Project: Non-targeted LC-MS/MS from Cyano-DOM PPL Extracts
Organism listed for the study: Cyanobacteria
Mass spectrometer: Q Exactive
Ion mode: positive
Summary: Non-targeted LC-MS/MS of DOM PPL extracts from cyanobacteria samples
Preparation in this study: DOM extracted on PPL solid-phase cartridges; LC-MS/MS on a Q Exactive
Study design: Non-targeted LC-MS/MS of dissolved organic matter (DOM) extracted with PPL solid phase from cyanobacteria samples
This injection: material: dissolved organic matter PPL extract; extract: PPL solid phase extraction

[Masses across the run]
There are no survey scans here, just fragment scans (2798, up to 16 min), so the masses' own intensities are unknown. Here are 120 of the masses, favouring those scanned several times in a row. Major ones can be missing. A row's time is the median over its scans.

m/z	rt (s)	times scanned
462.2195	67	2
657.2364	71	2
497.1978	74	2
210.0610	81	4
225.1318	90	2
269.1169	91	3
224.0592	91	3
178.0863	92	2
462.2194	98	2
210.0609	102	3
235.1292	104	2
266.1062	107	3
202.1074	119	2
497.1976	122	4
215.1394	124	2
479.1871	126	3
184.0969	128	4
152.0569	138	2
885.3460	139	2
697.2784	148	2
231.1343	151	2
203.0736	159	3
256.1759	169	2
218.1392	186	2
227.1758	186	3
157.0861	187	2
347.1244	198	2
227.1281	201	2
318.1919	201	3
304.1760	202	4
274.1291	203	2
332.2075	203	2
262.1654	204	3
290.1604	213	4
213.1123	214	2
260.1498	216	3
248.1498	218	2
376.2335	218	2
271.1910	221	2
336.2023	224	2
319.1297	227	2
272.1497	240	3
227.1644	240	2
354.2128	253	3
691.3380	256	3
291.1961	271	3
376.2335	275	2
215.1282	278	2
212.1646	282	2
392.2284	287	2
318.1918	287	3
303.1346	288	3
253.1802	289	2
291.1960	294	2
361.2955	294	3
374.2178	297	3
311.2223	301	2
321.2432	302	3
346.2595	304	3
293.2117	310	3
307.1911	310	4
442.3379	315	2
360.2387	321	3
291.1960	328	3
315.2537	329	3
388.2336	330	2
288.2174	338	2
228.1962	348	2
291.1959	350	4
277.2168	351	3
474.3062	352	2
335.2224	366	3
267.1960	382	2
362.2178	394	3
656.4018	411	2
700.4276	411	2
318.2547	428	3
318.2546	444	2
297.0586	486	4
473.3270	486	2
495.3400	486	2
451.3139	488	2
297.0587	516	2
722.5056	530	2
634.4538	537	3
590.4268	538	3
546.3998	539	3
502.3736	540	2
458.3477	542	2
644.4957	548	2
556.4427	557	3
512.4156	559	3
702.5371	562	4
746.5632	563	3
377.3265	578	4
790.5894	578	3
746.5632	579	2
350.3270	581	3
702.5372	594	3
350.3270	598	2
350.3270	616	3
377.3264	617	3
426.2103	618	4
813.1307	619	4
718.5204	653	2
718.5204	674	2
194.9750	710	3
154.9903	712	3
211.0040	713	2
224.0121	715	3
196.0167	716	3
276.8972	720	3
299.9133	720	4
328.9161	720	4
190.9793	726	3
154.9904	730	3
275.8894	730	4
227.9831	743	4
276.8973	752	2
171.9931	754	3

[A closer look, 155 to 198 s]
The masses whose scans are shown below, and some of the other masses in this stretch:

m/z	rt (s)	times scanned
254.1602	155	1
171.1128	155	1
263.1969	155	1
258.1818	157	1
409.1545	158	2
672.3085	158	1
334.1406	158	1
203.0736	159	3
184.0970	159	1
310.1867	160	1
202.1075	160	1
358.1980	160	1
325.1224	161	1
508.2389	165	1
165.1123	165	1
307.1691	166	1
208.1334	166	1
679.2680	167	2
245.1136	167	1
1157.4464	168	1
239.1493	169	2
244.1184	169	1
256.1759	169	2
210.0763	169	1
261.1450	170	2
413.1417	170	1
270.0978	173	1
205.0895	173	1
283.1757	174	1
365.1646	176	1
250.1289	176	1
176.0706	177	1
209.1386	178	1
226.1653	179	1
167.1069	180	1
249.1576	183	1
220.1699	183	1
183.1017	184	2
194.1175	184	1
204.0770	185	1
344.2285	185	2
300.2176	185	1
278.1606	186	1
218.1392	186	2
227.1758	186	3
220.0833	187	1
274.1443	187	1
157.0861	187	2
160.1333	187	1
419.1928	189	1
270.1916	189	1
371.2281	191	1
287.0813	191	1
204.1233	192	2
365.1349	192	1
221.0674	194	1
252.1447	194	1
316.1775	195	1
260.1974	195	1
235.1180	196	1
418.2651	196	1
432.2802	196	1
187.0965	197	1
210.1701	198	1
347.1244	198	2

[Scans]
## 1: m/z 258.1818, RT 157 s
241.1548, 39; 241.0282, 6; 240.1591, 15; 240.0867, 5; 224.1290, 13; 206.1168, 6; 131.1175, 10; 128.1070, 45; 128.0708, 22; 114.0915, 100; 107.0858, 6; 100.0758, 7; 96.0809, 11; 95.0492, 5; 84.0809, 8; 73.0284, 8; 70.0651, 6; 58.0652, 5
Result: Composition C12H24N3O3+; not identified further. This scan alone may not settle the call.
Fragment ions:
58.0652 = C3H8N+
70.0651 = C4H8N+ (C8H16N2O3 lost)
73.0284 = C3H5O2+ (C9H19N3O lost)
84.0809 = C5H10N+ (C7H14N2O3 lost)
95.0492 = C6H7O+ (C6H17N3O2 lost)
96.0809 = C6H10N+ (C6H14N2O3 lost)
100.0758 = C5H10NO+ (C7H14N2O2 lost)
107.0858 = C8H11+ (C4H13N3O3 lost)
114.0915 = C6H12NO+ (C6H12N2O2 lost)
128.0708 = C6H10NO2+ (C6H14N2O lost)
128.1070 = C7H14NO+ (C5H10N2O2 lost)
131.1175 = C6H15N2O+ (C6H9NO2 lost)
241.1548 = C12H21N2O3+ (NH3 lost)

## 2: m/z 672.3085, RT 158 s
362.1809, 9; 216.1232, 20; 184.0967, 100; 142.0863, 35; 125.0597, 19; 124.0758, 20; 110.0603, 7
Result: Composition C28H50NO17+; not identified further. Class: Organooxygen compounds.
Fragment ions:
110.0603 = C6H8NO+
124.0758 = C7H10NO+
125.0597 = C7H9O2+
142.0863 = C7H12NO2+
184.0967 = C9H14NO3+
216.1232 = C10H18NO4+
362.1809 = C16H28NO8+

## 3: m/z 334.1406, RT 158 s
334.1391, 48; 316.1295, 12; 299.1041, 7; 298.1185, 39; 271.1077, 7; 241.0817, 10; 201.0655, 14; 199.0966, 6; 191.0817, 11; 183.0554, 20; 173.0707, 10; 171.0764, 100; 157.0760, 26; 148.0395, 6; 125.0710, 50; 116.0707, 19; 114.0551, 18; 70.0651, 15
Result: Ion C16H20N3O5+, likely [M+H]+ of C16H19N3O5; structure open. Class: Carboxylic acids and derivatives.
Fragment ions:
70.0651 = C4H8N+
114.0551 = C5H8NO2+
116.0707 = C5H10NO2+
125.0710 = C6H9N2O+
148.0395 = C8H6NO2+ (C8H14N2O3 lost)
157.0760 = C10H9N2+ (C6H11NO5 lost)
171.0764 = C7H11N2O3+ (C9H9NO2 lost)
173.0707 = C10H9N2O+ (C6H11NO4 lost)
183.0554 = C11H7N2O+ (C5H13NO4 lost)
191.0817 = C10H11N2O2+ (C6H9NO3 lost)
199.0966 = C10H15O4+ (C6H5N3O lost)
201.0655 = C11H9N2O2+ (C5H11NO3 lost)
241.0817 = C10H13N2O5+ (C6H7N lost)
271.1077 = C15H15N2O3+ (CH5NO2 lost)
298.1185 = C16H16N3O3+ (2 H2O lost)
299.1041 = C16H15N2O4+ (H2O + NH3 lost)
316.1295 = C16H18N3O4+ (H2O lost)
334.1391 = C16H20N3O5+ precursor
Candidates for C16H19N3O5 [M+H]+, with the chance of each:
NC(CC1(O)C(=O)Nc2ccccc21)C(=O)N1CCCC1C(=O)O (in silico), p=0.18
none of these, p=0.82

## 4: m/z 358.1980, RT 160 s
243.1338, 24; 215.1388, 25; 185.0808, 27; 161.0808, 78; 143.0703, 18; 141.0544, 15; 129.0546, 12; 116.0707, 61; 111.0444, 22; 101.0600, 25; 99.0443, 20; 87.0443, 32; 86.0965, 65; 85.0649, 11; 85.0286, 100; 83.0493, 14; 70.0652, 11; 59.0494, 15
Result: Ion C16H28N3O6+, likely [M+H]+ of C16H27N3O6; structure open.
Fragment ions:
59.0494 = C3H7O+
70.0652 = C4H8N+
83.0493 = C5H7O+
85.0286 = C4H5O2+
85.0649 = C5H9O+
86.0965 = C5H12N+
87.0443 = C4H7O2+
99.0443 = C5H7O2+
101.0600 = C5H9O2+
111.0444 = C6H7O2+
116.0707 = C5H10NO2+
129.0546 = C6H9O3+
141.0544 = C7H9O3+
143.0703 = C7H11O3+
161.0808 = C7H13O4+ (C9H15N3O2 lost)
185.0808 = C9H13O4+ (C7H15N3O2 lost)
215.1388 = C10H19N2O3+ (C6H9NO3 lost)
243.1338 = C11H19N2O4+ (C5H9NO2 lost)

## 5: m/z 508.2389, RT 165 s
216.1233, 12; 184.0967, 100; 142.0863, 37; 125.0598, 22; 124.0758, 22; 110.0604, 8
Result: Formula only (level 4): ion C22H38NO12+; adduct uncertain.
Fragment ions:
110.0604 = C6H8NO+
124.0758 = C7H10NO+
125.0598 = C7H9O2+
142.0863 = C7H12NO2+
184.0967 = C9H14NO3+
216.1233 = C10H18NO4+

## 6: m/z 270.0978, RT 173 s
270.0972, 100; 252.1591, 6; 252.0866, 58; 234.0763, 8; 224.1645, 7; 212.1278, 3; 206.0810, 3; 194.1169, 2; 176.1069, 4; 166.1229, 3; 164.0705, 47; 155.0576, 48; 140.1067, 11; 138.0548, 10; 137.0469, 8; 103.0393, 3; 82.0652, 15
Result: Ion C12H16NO6+, likely [M+H]+ of C12H15NO6; structure open.
Fragment ions:
82.0652 = C5H8N+ (C7H8O6 lost)
103.0393 = C4H7O3+ (C8H9NO3 lost)
137.0469 = C7H7NO2+•
138.0548 = C7H8NO2+ (C5H8O4 lost)
140.1067 = C8H14NO+ (C4H2O5 lost)
155.0576 = C7H9NO3+•
164.0705 = C9H10NO2+ (C3H6O4 lost)
206.0810 = C11H12NO3+ (CH2O2 + H2O lost)
234.0763 = C12H12NO4+ (2 H2O lost)
252.0866 = C12H14NO5+ (H2O lost)
270.0972 = C12H16NO6+ precursor

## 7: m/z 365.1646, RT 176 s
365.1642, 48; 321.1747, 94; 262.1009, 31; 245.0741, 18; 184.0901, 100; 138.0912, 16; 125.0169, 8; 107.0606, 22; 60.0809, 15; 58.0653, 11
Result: Mass differences fit CO2 to 321.1747. Low-mass fragments fit 107.0606 C6H7N2+, 60.0809 C3H10N+, 58.0653 C3H8N+. Tentative formulas, best first: C17H25N4O3S+, score 0.23. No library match.

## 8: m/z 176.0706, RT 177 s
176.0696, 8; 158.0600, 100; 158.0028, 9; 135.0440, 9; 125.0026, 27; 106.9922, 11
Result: Ion C10H10NO2+, likely [M+H]+ of C10H9NO2; structure open.
Fragment ions:
135.0440 = C8H7O2+ (C2H3N lost)
158.0600 = C10H8NO+ (H2O lost)
176.0696 = C10H10NO2+ precursor

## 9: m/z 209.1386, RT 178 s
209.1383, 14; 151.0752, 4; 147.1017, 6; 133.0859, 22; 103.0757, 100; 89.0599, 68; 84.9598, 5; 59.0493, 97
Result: [M+H]+ of C9H20O5, probably COCCOCCOCCOCCO. Class: Organooxygen compounds.
Fragment ions:
59.0493 = C3H7O+ (C6H14O4 lost)
89.0599 = C4H9O2+ (C5H12O3 lost)
103.0757 = C5H11O2+ from *CCOCCOC
133.0859 = C6H13O3+ (C3H8O2 lost)
147.1017 = C7H15O3+ from *CCOCCOCCOC
209.1383 = C9H21O5+ precursor
Candidates for C9H20O5 [M+H]+, with the chance of each:
COCCOCCOCCOCCO, p=0.82
none of these, p=0.18

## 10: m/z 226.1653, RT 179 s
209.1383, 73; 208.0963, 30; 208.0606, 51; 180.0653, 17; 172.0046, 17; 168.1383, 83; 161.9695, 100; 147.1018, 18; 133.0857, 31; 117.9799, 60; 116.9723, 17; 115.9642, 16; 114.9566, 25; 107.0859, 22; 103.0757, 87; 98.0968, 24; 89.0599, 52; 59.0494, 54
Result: Comes out with scan 9, and the two masses fit one molecule, C9H20O5, as [M+H]+ there and [M+NH4]+ here. That would make the ion C9H24NO5+.

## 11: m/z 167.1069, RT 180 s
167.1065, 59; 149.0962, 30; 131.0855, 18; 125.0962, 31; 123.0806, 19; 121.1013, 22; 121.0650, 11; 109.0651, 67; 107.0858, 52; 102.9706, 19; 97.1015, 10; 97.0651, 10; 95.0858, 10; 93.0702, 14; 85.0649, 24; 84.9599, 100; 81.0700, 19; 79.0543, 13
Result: Ion C10H15O2+, likely [M+H]+ of C10H14O2; structure open.
Fragment ions:
79.0543 = C6H7+ (C4H8O2 lost)
81.0700 = C6H9+ (C4H6O2 lost)
85.0649 = C5H9O+ (C5H6O lost)
93.0702 = C7H9+ (C3H6O2 lost)
95.0858 = C7H11+ (C3H4O2 lost)
97.0651 = C6H9O+ (C4H6O lost)
97.1015 = C7H13+ (C3H2O2 lost)
107.0858 = C8H11+ (C2H4O2 lost)
109.0651 = C7H9O+ (C3H6O lost)
121.0650 = C8H9O+ (C2H6O lost)
121.1013 = C9H13+ (CH2O2 lost)
123.0806 = C8H11O+ (C2H4O lost)
125.0962 = C8H13O+ (C2H2O lost)
131.0855 = C10H11+ (2 H2O lost)
149.0962 = C10H13O+ (H2O lost)
167.1065 = C10H15O2+ precursor

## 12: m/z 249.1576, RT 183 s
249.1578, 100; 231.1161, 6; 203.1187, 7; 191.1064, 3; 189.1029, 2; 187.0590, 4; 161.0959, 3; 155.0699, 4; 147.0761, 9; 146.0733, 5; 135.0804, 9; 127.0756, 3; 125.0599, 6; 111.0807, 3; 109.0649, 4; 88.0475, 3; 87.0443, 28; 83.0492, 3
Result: Ion C12H22N2NaO2+, likely [M+Na]+ of C12H22N2O2; structure open. This ion alone may not settle the call.
Fragment ions:
83.0492 = C5H7O+ (C7H15N2NaO lost)
87.0443 = C4H7O2+ (C8H15N2Na lost)
109.0649 = C7H9O+ (C5H13N2NaO lost)
111.0807 = C7H11O+ (C5H11N2NaO lost)
125.0599 = C7H9O2+ (C5H13N2Na lost)
127.0756 = C7H11O2+ (C5H11N2Na lost)
135.0804 = C9H11O+
161.0959 = C11H13O+
249.1578 = C12H22N2NaO2+ precursor

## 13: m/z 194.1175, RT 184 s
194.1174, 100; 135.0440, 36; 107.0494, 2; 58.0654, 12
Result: [M]+ of C11H16NO2; a weak lead is (4-carboxyphenyl)methyl-trimethylazanium, C[N+](C)(C)Cc1ccc(C(=O)O)cc1 or something close to it.
Fragment ions:
58.0654 = C3H8N+ (C8H8O2 lost)
107.0494 = C7H7O+ (C4H9NO lost)
135.0440 = C8H7O2+ (C3H9N lost)
194.1174 = C11H16NO2+ precursor
Candidates for C11H16NO2 [M]+, with the chance of each:
(4-carboxyphenyl)methyl-trimethylazanium, C[N+](C)(C)Cc1ccc(C(=O)O)cc1, p=0.35
(3-carboxyphenyl)methyl-trimethylazanium, C[N+](C)(C)Cc1cccc(C(=O)O)c1, p=0.06
none of these, p=0.59

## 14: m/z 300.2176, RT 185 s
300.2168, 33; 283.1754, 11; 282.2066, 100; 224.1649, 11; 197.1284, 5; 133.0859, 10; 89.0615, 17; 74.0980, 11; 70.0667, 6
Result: Best ion formula, uncertain: C16H30NO4+. This ion alone may not settle the call.
Fragment ions:
224.1649 = C13H22NO2+ (C3H8O2 lost)
282.2066 = C16H28NO3+ (H2O lost)
300.2168 = C16H30NO4+ precursor

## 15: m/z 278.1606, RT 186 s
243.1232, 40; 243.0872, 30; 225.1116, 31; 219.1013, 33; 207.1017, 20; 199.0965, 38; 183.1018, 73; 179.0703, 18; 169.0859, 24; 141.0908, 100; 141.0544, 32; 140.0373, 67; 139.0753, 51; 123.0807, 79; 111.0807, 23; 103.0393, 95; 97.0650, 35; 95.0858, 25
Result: Ion C12H24NO6+, likely [M+NH4]+ of C12H20O6; structure open.
Fragment ions:
95.0858 = C7H11+ (C5H13NO6 lost)
97.0650 = C6H9O+ (C6H15NO5 lost)
103.0393 = C4H7O3+ (C8H17NO3 lost)
111.0807 = C7H11O+ (C5H13NO5 lost)
123.0807 = C8H11O+
139.0753 = C8H11O2+
141.0544 = C7H9O3+
141.0908 = C8H13O2+ (C4H11NO4 lost)
169.0859 = C9H13O3+
179.0703 = C10H11O3+
183.1018 = C10H15O3+
199.0965 = C10H15O4+
207.1017 = C12H15O3+
225.1116 = C12H17O4+ (2 H2O + NH3 lost)
243.1232 = C12H19O5+ (H2O + NH3 lost)

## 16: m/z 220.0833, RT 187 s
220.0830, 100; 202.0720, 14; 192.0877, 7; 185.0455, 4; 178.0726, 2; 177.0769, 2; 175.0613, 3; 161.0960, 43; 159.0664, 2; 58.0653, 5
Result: Composition C9H10N5O2+; not identified further.

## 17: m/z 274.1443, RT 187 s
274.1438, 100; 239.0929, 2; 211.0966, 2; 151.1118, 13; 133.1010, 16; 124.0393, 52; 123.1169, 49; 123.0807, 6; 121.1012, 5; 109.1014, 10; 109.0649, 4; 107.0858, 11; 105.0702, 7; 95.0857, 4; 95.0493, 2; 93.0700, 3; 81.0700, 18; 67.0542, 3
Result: Composition C16H20NO3+; not identified further.
Fragment ions:
67.0542 = C5H7+
81.0700 = C6H9+ (C10H11NO3 lost)
93.0700 = C7H9+ (C9H11NO3 lost)
95.0493 = C6H7O+ (C10H13NO2 lost)
95.0857 = C7H11+ (C9H9NO3 lost)
105.0702 = C8H9+ (C8H11NO3 lost)
107.0858 = C8H11+ (C8H9NO3 lost)
109.0649 = C7H9O+ (C9H11NO2 lost)
109.1014 = C8H13+ (C8H7NO3 lost)
121.1012 = C9H13+ (C7H7NO3 lost)
123.0807 = C8H11O+ (C8H9NO2 lost)
123.1169 = C9H15+ (C7H5NO3 lost)
124.0393 = C6H6NO2+ (C10H14O lost)
133.1010 = C10H13+ (C6H7NO3 lost)
151.1118 = C10H15O+ (C6H5NO2 lost)
274.1438 = C16H20NO3+ precursor

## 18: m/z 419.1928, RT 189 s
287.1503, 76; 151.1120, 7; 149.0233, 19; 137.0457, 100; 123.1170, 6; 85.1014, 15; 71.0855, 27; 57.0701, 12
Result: Ion C20H27N4O6+, likely [M+H]+ of C20H26N4O6; structure open.
Fragment ions:
57.0701 = C4H9+
71.0855 = C5H11+
85.1014 = C6H13+
123.1170 = C9H15+
137.0457 = C5H5N4O+
149.0233 = C8H5O3+
151.1120 = C10H15O+
287.1503 = C15H19N4O2+ (C5H8O4 lost)

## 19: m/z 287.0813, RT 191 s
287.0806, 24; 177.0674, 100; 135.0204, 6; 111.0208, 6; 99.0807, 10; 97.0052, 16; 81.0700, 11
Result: [M+H]+ of C9H20O6P2, probably CCC1(COP(C)(=O)OC)COP(C)(=O)OC1. Class: Organooxygen compounds.
Fragment ions:
81.0700 = C6H9+
97.0052 = CH6O3P+ (C8H15O3P lost)
99.0807 = C6H11O+ (C3H10O5P2 lost)
111.0208 = C2H8O3P+ (C7H13O3P lost)
135.0204 = C4H8O3P+ (C5H13O3P lost)
177.0674 = C7H14O3P+ from *CC1(CC)COP(C)(=O)OC1
287.0806 = C9H21O6P2+ precursor
Candidates for C9H20O6P2 [M+H]+, with the chance of each:
CCC1(COP(C)(=O)OC)COP(C)(=O)OC1, p=0.78
none of these, p=0.22

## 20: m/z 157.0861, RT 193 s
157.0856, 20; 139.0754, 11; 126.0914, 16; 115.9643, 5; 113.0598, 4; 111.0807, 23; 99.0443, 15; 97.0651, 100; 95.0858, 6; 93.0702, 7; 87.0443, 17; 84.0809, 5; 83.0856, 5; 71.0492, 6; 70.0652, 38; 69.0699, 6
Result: Mass differences fit H2O to 139.0754, CH2O2 to 111.0807, C2H4O2 to 97.0651. Low-mass fragments fit 111.0807 C7H11O+, 99.0443 C5H7O2+, 97.0651 C6H9O+, 95.0858 C7H11+, 93.0702 C7H9+, 87.0443 C4H7O2+, 84.0809 C5H10N+, 71.0492 C4H7O+, 69.0699 C5H9+. No formula scored well. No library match.

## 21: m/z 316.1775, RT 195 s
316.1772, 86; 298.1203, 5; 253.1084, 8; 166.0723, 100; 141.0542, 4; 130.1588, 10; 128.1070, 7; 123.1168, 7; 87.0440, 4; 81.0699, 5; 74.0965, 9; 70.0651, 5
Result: Low-mass fragments fit 166.0723 C6H8N5O+, 130.1588 C8H20N+, 128.1070 C7H14NO+, 123.1168 C9H15+, 81.0699 C6H9+, 74.0965 C4H12N+. Tentative formulas, best first: C16H22N5O2+, score 0.38. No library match.

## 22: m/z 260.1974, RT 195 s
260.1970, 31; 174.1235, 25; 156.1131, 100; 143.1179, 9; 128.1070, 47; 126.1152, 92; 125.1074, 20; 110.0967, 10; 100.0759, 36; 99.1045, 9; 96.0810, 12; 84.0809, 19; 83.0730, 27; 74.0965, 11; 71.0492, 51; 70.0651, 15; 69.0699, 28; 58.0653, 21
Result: Tentative formulas, best first: C12H26N3O3+, score 0.51. Top candidate: [M+H]+ of C12H25N3O3. Under C12H26N3O3+: assigned ions: 174.1235 C7H16N3O2+, 156.1131 C7H14N3O+, 143.1179 C7H15N2O+, 128.1070 C7H14NO+, 125.1074 C7H13N2+, 110.0967 C7H12N+, 100.0759 C5H10NO+, 96.0810 C6H10N+, 84.0809 C5H10N+, 74.0965 C4H12N+, 71.0492 C4H7O+, 70.0651 C4H8N+, 69.0699 C5H9+, 58.0653 C3H8N+. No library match.

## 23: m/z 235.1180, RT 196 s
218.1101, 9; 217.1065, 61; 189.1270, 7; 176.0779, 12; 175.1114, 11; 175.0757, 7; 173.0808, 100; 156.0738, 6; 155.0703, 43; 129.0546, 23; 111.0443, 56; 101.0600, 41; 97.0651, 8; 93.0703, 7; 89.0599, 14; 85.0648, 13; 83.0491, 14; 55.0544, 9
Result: [M+H]+ of C10H18O6; best candidate, uncertain: 6-[2-(2-hydroxyethoxy)ethoxy]-6-oxohexanoic acid, O=C(O)CCCCC(=O)OCCOCCO.
Fragment ions:
55.0544 = C4H7+ (C6H12O6 lost)
83.0491 = C5H7O+ (C5H12O5 lost)
85.0648 = C5H9O+ (C5H10O5 lost)
89.0599 = C4H9O2+ (C6H10O4 lost)
93.0703 = C7H9+
97.0651 = C6H9O+ (C4H10O5 lost)
101.0600 = C5H9O2+ (C5H10O4 lost)
111.0443 = C6H7O2+
129.0546 = C6H9O3+ (C4H10O3 lost)
155.0703 = C8H11O3+
173.0808 = C8H13O4+ (C2H6O2 lost)
217.1065 = C10H17O5+ (H2O lost)
Candidates for C10H18O6 [M+H]+, with the chance of each:
6-[2-(2-hydroxyethoxy)ethoxy]-6-oxohexanoic acid, O=C(O)CCCCC(=O)OCCOCCO, p=0.50
bis(2-hydroxyethyl) hexanedioate, O=C(CCCCC(=O)OCCO)OCCO, p=0.18
none of these, p=0.32

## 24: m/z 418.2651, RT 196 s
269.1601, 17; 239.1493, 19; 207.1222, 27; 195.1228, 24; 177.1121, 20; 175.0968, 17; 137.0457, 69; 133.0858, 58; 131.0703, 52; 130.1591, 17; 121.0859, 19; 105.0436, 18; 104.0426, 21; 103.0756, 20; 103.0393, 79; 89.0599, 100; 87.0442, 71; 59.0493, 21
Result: Ion C17H40NO10+, likely [M+NH4]+ of C17H36O10; structure open.
Fragment ions:
59.0493 = C3H7O+
87.0442 = C4H7O2+
89.0599 = C4H9O2+
103.0393 = C4H7O3+
103.0756 = C5H11O2+
121.0859 = C5H13O3+
131.0703 = C6H11O3+
133.0858 = C6H13O3+
175.0968 = C8H15O4+
177.1121 = C8H17O4+
195.1228 = C8H19O5+
207.1222 = C9H19O5+
239.1493 = C10H23O6+ (C7H17NO4 lost)
269.1601 = C11H25O7+ (C6H15NO3 lost)

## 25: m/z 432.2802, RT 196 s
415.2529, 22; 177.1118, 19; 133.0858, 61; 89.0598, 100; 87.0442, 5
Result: [M+NH4]+ of C18H38O10, probably Nonaethylene glycol, OCCOCCOCCOCCOCCOCCOCCOCCOCCO. Class: Organooxygen compounds.
Fragment ions:
87.0442 = C4H7O2+
89.0598 = C4H9O2+ from *CCOCCO
133.0858 = C6H13O3+ from *CCOCCOCCO
177.1118 = C8H17O4+ from *CCOCCOCCOCCO
415.2529 = C18H39O10+ (NH3 lost)
Candidates for C18H38O10 [M+NH4]+, with the chance of each:
Nonaethylene glycol, OCCOCCOCCOCCOCCOCCOCCOCCOCCO, p=0.88
none of these, p=0.12

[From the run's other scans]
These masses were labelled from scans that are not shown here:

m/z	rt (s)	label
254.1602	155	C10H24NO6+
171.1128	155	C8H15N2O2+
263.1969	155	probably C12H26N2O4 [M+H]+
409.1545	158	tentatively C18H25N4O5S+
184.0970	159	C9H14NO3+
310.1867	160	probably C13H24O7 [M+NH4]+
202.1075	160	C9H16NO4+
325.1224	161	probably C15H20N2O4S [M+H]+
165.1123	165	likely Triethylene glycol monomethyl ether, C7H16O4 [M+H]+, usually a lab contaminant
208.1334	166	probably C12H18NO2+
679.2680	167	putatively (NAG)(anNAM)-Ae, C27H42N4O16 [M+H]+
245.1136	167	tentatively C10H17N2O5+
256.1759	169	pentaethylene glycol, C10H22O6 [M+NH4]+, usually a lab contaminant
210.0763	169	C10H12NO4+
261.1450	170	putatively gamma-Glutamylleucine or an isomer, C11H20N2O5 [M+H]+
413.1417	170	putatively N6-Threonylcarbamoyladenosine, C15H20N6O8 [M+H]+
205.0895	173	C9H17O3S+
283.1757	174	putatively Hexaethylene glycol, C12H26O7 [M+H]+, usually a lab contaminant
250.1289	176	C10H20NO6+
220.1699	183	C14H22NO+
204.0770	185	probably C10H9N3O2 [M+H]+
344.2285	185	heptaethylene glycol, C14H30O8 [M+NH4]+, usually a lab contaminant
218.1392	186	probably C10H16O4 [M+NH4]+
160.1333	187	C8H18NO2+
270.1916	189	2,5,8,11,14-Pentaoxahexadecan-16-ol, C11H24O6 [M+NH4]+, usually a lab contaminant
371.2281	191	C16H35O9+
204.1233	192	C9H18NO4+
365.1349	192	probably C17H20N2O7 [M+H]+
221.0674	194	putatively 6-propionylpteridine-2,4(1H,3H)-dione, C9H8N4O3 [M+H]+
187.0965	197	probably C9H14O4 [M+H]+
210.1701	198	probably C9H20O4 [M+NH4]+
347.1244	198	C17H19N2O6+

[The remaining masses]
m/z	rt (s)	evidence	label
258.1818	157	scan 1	probably C12H24N3O3+
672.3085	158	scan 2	C28H50NO17+
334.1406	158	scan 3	probably C16H19N3O5 [M+H]+
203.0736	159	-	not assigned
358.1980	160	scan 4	probably C16H27N3O6 [M+H]+
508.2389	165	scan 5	C22H38NO12+
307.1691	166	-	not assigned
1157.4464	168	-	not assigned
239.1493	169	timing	probably [M+H]+ of the molecule that gives 256.1759 (pentaethylene glycol), usually a lab contaminant
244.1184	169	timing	probably [M+H-NH3]+ of the molecule that gives 261.1450 (putatively gamma-Glutamylleucine or an isomer)
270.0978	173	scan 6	probably C12H15NO6 [M+H]+
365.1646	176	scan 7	not assigned
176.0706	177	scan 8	probably C10H9NO2 [M+H]+
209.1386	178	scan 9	likely COCCOCCOCCOCCO, C9H20O5 [M+H]+, usually a lab contaminant
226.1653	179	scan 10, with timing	probably [M+NH4]+ of the molecule that gives 209.1386 (likely COCCOCCOCCOCCO), usually a lab contaminant
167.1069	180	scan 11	probably C10H14O2 [M+H]+
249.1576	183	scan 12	probably C12H22N2O2 [M+Na]+
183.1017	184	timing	probably [M+H-H2O]+ of the molecule that gives 218.1392 (C10H16O4)
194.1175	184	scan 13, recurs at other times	tentatively (4-carboxyphenyl)methyl-trimethylazanium or an isomer, C11H16NO2 [M]+, usually a lab contaminant (perhaps background, or a peak's tail)
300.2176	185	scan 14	tentatively C16H30NO4+
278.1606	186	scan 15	probably C12H20O6 [M+NH4]+
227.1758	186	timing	probably [M+H]+ of the molecule that gives 249.1576 (C12H22N2O2)
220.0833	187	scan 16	probably C9H10N5O2+
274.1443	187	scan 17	C16H20NO3+
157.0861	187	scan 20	not assigned
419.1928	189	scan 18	probably C20H26N4O6 [M+H]+
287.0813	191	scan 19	likely CCC1(COP(C)(=O)OC)COP(C)(=O)OC1, C9H20O6P2 [M+H]+, usually a lab contaminant
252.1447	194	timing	probably [M+NH4]+ of the molecule that gives 235.1180 (C10H18O6), usually a lab contaminant
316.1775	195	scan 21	not assigned
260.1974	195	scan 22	not assigned
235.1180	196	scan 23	tentatively 6-[2-(2-hydroxyethoxy)ethoxy]-6-oxohexanoic acid, C10H18O6 [M+H]+, usually a lab contaminant
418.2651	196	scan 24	probably C17H36O10 [M+NH4]+
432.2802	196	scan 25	likely Nonaethylene glycol, C18H38O10 [M+NH4]+, usually a lab contaminant

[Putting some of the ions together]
- At 169 s, 2 masses probably come from one molecule, pentaethylene glycol (C10H22O6), usually a lab contaminant: 256.1759 [M+NH4]+ and 239.1493 [M+H]+.
- At 170 s, 2 masses probably come from one molecule, putatively gamma-Glutamylleucine or an isomer (C11H20N2O5): 261.1450 [M+H]+ and 244.1184 [M+H-NH3]+.
- At 178 s, 2 masses probably come from one molecule, likely COCCOCCOCCOCCO (C9H20O5), usually a lab contaminant: 209.1386 [M+H]+ and 226.1653 [M+NH4]+.
- At 183 s, 2 masses probably come from one molecule, C12H22N2O2: 249.1576 [M+Na]+ and 227.1758 [M+H]+.
- At 186 s, 2 masses probably come from one molecule, C10H16O4: 218.1392 [M+NH4]+ and 183.1017 [M+H-H2O]+.
- At 196 s, 2 masses probably come from one molecule, tentatively 6-[2-(2-hydroxyethoxy)ethoxy]-6-oxohexanoic acid (C10H18O6), usually a lab contaminant: 235.1180 [M+H]+ and 252.1447 [M+NH4]+.